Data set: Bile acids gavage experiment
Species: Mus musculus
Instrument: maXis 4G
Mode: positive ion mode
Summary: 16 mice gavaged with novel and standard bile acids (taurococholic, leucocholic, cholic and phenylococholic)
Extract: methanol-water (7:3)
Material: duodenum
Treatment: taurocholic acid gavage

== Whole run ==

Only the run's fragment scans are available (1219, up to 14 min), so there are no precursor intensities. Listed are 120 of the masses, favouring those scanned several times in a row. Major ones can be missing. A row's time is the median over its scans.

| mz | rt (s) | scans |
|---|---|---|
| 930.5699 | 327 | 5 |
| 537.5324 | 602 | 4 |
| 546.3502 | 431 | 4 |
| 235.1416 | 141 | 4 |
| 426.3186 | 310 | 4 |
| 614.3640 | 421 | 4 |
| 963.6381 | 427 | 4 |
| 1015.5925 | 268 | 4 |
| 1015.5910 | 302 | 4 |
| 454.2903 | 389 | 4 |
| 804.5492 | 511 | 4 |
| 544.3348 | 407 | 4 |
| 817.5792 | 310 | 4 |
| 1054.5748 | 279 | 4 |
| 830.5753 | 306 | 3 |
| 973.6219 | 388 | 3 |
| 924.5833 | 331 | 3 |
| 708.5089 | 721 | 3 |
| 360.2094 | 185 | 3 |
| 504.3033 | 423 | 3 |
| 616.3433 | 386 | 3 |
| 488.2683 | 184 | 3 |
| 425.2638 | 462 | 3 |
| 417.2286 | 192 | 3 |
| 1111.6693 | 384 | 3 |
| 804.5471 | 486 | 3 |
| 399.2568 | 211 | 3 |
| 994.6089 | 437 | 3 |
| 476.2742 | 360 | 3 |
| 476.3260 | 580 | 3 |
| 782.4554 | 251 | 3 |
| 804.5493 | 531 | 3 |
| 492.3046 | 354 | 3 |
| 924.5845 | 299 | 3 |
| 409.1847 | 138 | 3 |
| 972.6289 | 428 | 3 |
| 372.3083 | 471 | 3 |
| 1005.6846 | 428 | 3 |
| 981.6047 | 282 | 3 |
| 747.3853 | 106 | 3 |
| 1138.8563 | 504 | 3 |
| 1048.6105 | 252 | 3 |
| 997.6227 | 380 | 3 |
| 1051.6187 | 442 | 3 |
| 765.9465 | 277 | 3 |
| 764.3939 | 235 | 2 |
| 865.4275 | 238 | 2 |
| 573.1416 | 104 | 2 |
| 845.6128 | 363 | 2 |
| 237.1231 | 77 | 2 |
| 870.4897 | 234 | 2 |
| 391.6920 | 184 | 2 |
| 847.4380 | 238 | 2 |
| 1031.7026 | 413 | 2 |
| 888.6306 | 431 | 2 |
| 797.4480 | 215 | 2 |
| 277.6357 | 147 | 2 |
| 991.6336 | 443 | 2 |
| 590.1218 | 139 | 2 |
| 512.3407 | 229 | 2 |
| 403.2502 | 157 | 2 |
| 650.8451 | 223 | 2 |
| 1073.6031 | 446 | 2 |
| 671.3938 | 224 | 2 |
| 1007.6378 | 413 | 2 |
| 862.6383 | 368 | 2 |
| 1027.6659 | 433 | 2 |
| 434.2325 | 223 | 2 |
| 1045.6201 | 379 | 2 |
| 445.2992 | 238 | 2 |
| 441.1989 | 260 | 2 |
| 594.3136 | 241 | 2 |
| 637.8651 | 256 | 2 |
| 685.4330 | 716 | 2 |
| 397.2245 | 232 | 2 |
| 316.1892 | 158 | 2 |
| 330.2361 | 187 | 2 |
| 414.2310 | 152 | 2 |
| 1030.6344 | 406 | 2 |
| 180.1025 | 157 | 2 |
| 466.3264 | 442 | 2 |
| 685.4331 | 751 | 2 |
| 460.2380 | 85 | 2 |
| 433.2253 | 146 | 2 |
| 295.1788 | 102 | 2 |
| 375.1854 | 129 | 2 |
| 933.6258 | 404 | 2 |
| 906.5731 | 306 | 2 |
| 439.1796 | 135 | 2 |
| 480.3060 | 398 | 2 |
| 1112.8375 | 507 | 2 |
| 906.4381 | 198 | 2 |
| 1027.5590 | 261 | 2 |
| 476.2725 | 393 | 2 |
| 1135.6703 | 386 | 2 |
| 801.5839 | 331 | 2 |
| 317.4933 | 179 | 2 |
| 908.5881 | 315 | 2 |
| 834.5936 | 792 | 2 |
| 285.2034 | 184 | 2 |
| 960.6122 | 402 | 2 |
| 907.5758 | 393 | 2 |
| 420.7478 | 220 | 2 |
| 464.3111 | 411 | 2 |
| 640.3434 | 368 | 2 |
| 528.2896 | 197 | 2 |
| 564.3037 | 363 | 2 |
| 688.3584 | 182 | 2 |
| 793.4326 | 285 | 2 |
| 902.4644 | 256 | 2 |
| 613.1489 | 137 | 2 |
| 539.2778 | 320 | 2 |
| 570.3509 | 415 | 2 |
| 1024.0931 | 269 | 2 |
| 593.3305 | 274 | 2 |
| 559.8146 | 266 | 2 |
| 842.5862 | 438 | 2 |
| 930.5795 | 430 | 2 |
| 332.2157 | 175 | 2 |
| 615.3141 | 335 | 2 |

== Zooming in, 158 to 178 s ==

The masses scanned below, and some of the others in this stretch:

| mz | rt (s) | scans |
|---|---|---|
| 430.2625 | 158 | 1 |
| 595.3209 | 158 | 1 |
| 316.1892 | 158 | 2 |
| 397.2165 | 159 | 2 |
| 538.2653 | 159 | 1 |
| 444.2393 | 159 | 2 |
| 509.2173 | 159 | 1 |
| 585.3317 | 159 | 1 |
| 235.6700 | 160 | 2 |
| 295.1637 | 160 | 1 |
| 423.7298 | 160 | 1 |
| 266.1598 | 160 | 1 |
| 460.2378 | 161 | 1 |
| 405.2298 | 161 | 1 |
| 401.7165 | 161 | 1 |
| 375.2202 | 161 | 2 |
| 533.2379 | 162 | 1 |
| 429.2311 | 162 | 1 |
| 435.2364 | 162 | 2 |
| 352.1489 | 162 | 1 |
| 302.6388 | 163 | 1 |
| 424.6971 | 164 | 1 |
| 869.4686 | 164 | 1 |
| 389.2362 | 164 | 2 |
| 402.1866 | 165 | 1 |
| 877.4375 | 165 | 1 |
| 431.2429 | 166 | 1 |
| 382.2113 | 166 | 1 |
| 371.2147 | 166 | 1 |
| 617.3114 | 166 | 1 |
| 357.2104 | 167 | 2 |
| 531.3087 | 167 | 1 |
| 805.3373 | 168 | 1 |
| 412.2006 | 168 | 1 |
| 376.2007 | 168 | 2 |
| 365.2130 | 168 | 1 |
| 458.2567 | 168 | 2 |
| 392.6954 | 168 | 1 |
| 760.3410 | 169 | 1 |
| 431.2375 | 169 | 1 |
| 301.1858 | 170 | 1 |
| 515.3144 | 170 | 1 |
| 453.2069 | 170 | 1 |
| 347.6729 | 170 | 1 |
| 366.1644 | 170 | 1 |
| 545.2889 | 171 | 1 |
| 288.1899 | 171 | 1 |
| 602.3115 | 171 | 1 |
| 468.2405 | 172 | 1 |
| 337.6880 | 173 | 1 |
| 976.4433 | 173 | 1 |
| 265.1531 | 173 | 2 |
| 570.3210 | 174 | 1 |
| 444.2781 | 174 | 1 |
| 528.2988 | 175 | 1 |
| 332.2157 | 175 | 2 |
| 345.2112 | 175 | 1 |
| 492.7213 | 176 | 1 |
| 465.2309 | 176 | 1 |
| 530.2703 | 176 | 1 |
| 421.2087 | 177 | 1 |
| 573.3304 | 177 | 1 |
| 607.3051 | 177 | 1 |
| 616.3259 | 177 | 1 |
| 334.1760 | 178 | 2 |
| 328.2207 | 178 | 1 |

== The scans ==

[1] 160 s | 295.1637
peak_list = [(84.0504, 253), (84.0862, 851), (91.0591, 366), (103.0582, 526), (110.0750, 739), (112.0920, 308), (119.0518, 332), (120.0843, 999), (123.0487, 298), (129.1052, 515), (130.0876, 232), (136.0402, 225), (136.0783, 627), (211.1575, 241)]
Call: Ion formula probably C15H23N2O4+. Some main peaks are unassigned, so the spectrum may be mixed.

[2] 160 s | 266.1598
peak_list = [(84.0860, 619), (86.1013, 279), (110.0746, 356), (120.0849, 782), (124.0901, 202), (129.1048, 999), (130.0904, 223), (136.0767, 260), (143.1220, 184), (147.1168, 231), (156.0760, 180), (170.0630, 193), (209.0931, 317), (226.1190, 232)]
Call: Small ions: 136.0767 C8H10NO+. Commonly read as 136.0767 (tyrosine immonium), though other structures fit.

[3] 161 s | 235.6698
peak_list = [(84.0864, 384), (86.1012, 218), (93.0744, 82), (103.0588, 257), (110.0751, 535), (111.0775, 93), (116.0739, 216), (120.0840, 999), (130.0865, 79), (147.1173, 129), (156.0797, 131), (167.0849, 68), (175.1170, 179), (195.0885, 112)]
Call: No annotation.

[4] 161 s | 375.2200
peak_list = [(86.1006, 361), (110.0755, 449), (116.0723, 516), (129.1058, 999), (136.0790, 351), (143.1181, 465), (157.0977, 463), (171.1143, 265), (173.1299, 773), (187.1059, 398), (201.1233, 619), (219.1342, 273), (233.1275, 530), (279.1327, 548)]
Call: Small ions: 157.0977 C7H13N2O2+.

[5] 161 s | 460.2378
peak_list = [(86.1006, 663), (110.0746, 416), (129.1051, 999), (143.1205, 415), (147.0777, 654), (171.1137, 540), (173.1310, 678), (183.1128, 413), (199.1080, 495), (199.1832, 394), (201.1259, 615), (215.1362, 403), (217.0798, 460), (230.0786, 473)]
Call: Likely formula C19H33N5O8 ([M+H]+, ion C19H34N5O8+). This scan alone may not settle the call. (p = 0.70).
Ranked candidates for C19H33N5O8 [M+H]+: CC(C)CC(NC(=O)C(CC(=O)O)NC(=O)C(CC(N)=O)NC(=O)C(N)C(C)C)C(=O)O 0.14 | CCC(C)C(NC(=O)C(CC(=O)O)NC(=O)C(CC(N)=O)NC(=O)C(N)C(C)C)C(=O)O (in silico) 0.03 | other 0.83
Peak assignments: 147.0777: C5H11N2O3+ | 171.1137: C8H15N2O2+ | 183.1128: C9H15N2O2+ | 199.1080: C9H15N2O3+ | 201.1259: C12H15N3+• | 230.0786: C8H12N3O5+

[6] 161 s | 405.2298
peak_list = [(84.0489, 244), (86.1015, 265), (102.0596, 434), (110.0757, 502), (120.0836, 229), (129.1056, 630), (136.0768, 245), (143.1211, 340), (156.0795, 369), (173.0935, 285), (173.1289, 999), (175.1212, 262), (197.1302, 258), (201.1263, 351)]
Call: Small ions: 136.0768 C8H10NO+. Commonly read as 136.0768 (tyrosine immonium), though other structures fit.

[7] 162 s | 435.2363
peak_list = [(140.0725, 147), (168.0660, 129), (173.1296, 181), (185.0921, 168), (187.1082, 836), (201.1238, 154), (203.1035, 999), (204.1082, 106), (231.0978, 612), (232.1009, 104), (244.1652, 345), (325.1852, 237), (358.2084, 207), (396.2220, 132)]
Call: Unknown.

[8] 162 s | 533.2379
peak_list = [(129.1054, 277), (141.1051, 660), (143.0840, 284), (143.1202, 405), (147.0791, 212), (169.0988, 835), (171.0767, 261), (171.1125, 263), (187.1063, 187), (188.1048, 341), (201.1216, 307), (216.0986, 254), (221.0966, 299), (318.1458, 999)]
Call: Small ions: 171.0767 C7H11N2O3+.

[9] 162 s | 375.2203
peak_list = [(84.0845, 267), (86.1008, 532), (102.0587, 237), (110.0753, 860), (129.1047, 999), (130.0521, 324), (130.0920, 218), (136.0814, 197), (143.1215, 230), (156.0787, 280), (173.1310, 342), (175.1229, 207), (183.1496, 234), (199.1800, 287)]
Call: Unassigned.

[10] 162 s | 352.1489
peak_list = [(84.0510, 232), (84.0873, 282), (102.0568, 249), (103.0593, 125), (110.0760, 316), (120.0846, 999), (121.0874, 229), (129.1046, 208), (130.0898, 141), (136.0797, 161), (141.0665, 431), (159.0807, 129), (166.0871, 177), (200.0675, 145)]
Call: Likely formula C16H21N3O6 ([M+H]+, ion C16H22N3O6+). Some main peaks are unassigned, so the spectrum may be mixed.

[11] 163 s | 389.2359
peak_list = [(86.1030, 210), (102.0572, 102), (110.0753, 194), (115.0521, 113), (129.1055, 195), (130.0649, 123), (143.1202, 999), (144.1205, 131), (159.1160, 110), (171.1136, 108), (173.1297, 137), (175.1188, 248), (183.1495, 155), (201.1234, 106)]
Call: Small ions: 171.1136 C8H15N2O2+, 130.0649 C9H8N+.

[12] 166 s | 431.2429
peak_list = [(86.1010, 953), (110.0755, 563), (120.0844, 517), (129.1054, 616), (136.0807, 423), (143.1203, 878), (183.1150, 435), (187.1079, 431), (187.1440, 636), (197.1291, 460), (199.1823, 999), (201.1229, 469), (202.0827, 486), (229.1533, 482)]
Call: Not annotated.

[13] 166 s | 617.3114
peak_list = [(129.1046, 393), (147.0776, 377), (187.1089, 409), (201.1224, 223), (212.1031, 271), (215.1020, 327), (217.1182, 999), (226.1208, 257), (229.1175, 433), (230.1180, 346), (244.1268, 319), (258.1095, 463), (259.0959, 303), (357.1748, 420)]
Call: Likely formula C26H44N6O11 ([M+H]+, ion C26H45N6O11+). This scan alone may not settle the call. (p = 0.83).
Peak assignments: 147.0776: C5H11N2O3+ | 187.1089: C8H15N2O3+ | 212.1031: C9H14N3O3+ | 215.1020: C7H13N5O3+• | 217.1182: C9H17N2O4+ | 226.1208: C12H18O4+• | 229.1175: C8H15N5O3+• | 230.1180: C14H16NO2+ | 244.1268: C5H18N5O6+ | 258.1095: C10H16N3O5+ | 357.1748: C10H25N6O8+

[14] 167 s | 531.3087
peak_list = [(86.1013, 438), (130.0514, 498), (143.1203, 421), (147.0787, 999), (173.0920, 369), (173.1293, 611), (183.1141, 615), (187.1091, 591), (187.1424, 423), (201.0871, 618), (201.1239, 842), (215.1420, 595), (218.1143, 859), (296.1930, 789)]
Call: Small ions: 173.1293 C8H17N2O2+, 173.0920 C7H13N2O3+.

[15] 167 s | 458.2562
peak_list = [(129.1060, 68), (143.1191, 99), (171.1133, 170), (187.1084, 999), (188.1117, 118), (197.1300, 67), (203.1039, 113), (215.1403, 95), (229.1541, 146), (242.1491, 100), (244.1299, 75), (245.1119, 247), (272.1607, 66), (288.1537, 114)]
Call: Small ions: 143.1191 C7H15N2O+.

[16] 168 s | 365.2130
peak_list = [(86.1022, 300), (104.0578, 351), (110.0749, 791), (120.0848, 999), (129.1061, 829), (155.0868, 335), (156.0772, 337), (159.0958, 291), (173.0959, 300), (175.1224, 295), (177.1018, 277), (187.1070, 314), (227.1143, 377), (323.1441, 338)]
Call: Small ions: 156.0772 C6H10N3O2+, 155.0868 C12H11+.

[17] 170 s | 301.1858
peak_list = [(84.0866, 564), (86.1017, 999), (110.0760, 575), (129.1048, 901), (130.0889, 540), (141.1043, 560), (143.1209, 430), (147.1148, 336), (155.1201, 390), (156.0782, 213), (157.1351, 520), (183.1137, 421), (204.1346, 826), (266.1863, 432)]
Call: No confident match or formula.

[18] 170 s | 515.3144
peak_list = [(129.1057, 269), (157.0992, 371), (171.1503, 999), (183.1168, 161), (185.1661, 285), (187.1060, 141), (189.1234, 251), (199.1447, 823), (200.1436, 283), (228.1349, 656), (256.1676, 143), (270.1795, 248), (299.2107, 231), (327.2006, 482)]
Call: Likely formula C23H42N6O7 ([M+H]+, ion C23H43N6O7+). (p = 0.90).
Ranked candidates for C23H42N6O7 [M+H]+: CC(NC(=O)C(NC(=O)CNC(=O)C(C)NC(=O)C(NC(=O)C(N)C(C)C)C(C)C)C(C)C)C(=O)O (in silico) 0.17 | other 0.83
Peak assignments: 171.1503: C9H19N2O+ | 183.1168: C14H15+ | 185.1661: C10H21N2O+ | 189.1234: C8H17N2O3+ | 199.1447: C10H19N2O2+ | 200.1436: C14H18N+ | 228.1349: C10H18N3O3+ | 270.1795: C8H24N5O5+ | 327.2006: C10H27N6O6+

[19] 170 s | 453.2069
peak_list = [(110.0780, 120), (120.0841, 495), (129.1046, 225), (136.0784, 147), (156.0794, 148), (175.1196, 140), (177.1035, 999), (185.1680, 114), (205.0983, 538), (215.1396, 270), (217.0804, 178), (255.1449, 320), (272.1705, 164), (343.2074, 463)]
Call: Precursor loses C12H20O10 to 129.1046.

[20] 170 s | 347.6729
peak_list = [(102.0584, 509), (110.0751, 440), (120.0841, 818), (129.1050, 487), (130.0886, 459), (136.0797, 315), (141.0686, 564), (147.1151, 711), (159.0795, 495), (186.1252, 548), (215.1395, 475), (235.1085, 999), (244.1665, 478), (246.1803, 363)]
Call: No annotation.

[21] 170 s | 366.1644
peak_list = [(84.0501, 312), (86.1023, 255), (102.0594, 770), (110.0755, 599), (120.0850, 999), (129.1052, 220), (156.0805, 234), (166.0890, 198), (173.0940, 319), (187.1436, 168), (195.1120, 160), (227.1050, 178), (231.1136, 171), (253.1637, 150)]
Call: Ion formula probably C17H24N3O6+. Some main peaks are unassigned, so the spectrum may be mixed.

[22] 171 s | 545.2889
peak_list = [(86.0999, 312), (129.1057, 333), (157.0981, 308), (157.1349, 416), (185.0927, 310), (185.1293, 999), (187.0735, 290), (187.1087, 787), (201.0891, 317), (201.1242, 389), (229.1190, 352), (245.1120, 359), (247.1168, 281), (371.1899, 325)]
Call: Small ions: 157.1349 C8H17N2O+, 157.0981 C7H13N2O2+.

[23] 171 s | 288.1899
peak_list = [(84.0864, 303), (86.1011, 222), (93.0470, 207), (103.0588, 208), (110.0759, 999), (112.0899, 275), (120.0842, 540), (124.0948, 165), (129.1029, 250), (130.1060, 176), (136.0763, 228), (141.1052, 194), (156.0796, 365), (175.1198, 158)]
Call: Ion formula probably C13H26N3O4+. The call may need more than this one scan. Some main peaks are unassigned, so the spectrum may be mixed.

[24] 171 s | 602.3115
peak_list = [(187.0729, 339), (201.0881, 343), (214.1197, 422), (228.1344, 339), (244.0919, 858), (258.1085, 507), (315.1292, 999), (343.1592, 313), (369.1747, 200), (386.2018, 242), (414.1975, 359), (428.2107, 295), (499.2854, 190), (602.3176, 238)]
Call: Likely formula C25H43N7O10 ([M+H]+, ion C25H44N7O10+). (p = 0.89).
Peak assignments: 214.1197: C9H16N3O3+ | 228.1344: C10H18N3O3+ | 258.1085: C10H16N3O5+ | 315.1292: C11H23O10+ | 343.1592: C9H23N6O8+ | 369.1747: C11H25N6O8+ | 428.2107: C13H30N7O9+ | 602.3176: precursor

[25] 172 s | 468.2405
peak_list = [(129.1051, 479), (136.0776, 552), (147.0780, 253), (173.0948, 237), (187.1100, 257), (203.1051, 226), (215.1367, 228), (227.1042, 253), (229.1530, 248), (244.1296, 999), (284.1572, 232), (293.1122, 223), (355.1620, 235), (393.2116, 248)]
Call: Precursor loses C2H5NO2 to 393.2116.

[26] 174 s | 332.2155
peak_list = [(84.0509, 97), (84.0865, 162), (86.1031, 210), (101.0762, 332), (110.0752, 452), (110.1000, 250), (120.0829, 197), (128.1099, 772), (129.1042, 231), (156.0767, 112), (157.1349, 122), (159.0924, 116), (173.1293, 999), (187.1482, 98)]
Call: Ion formula C15H30N3O5+; adduct and structure open. This scan alone may not settle the call. Some main peaks are unassigned, so the spectrum may be mixed.

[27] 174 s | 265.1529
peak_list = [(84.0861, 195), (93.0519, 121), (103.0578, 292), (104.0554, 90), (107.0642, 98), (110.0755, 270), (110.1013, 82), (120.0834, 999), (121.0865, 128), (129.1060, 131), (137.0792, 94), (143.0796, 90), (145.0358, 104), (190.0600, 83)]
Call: Ion formula probably C14H21N2O3+. Some main peaks are unassigned, so the spectrum may be mixed.

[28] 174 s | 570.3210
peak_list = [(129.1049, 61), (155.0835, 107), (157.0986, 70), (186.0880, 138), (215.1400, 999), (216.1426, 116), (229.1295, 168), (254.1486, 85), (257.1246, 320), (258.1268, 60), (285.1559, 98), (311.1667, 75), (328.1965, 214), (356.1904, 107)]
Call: Likely formula C25H43N7O8 ([M+H]+, ion C25H44N7O8+). (p = 0.73).
Peak assignments: 157.0986: C7H13N2O2+ | 186.0880: C7H12N3O3+ | 215.1400: C10H19N2O3+ | 229.1295: C9H17N4O3+ | 311.1667: C20H23O3+ | 356.1904: C10H26N7O7+

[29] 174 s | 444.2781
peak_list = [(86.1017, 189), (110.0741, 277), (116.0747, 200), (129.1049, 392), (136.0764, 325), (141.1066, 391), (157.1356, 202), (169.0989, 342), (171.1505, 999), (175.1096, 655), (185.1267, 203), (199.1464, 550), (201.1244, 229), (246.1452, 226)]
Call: Small ions: 171.1505 C9H19N2O+, 136.0764 C8H10NO+. Commonly read as 136.0764 (tyrosine immonium), though other structures fit.

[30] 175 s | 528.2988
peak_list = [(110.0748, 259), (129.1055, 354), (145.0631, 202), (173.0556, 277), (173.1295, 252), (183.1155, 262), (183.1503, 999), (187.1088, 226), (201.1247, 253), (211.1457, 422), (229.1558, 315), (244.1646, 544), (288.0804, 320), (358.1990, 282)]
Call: Small ions: 173.0556 C6H9N2O4+.

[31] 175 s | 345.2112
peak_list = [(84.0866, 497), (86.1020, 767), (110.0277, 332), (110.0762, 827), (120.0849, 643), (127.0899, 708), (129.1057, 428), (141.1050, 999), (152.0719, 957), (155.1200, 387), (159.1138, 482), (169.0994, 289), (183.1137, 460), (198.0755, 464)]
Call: Ion formula C15H29N4O5+; adduct and structure open. This scan alone may not settle the call. Some main peaks are unassigned, so the spectrum may be mixed.

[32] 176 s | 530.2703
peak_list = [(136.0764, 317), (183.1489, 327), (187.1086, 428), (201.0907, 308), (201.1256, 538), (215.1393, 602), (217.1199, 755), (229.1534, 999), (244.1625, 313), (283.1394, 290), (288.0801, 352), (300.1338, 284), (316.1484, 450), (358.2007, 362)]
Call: Small ions: 136.0764 C8H10NO+. Commonly read as 136.0764 (tyrosine immonium), though other structures fit.

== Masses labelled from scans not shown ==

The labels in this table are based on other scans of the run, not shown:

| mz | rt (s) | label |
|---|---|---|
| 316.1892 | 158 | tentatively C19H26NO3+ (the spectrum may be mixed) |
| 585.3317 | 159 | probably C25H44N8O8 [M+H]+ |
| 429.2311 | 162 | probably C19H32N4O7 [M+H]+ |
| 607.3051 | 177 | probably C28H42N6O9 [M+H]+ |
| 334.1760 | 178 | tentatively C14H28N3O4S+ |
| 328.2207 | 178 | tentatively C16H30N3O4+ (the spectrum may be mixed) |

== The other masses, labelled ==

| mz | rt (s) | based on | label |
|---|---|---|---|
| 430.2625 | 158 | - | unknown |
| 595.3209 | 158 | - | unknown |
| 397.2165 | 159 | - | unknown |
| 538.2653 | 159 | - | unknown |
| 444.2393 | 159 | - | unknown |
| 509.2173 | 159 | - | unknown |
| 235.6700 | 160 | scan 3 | unknown |
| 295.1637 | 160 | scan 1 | tentatively C15H23N2O4+ (the spectrum may be mixed) |
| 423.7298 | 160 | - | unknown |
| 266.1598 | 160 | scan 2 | unknown |
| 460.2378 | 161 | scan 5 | probably C19H33N5O8 [M+H]+ |
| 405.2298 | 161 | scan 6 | unknown |
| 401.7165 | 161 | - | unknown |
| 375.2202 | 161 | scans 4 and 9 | unknown |
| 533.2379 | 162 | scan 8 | unknown |
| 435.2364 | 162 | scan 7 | unknown |
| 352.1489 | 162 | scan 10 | probably C16H21N3O6 [M+H]+ (the spectrum may be mixed) |
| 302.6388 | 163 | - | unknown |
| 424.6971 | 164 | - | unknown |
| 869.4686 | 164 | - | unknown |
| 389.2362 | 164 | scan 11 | unknown |
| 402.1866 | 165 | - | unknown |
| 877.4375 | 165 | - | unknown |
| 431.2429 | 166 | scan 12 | unknown |
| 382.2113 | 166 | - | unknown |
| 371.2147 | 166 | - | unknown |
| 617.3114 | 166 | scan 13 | probably C26H44N6O11 [M+H]+ |
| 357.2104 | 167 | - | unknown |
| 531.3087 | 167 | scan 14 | unknown |
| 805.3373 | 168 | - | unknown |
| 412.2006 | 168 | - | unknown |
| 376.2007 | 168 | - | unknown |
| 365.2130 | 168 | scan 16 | unknown |
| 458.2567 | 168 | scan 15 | unknown |
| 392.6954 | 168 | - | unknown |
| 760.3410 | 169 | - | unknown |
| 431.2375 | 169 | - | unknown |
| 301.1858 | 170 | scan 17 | unknown |
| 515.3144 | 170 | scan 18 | probably C23H42N6O7 [M+H]+ |
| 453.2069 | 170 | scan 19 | unknown |
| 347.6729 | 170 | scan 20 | unknown |
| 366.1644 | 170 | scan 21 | tentatively C17H24N3O6+ (the spectrum may be mixed) |
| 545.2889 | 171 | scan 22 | unknown |
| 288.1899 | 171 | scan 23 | tentatively C13H26N3O4+ (the spectrum may be mixed) |
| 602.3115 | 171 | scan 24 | probably C25H43N7O10 [M+H]+ |
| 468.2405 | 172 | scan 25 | unknown |
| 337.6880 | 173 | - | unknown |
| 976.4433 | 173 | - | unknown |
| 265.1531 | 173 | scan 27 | tentatively C14H21N2O3+ (the spectrum may be mixed) |
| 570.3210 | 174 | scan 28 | probably C25H43N7O8 [M+H]+ |
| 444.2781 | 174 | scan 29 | unknown |
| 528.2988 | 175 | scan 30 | unknown |
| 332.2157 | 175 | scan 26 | probably C15H30N3O5+ (the spectrum may be mixed) |
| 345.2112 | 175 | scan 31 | probably C15H29N4O5+ (the spectrum may be mixed) |
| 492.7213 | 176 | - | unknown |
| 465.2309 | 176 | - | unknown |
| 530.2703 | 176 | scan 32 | unknown |
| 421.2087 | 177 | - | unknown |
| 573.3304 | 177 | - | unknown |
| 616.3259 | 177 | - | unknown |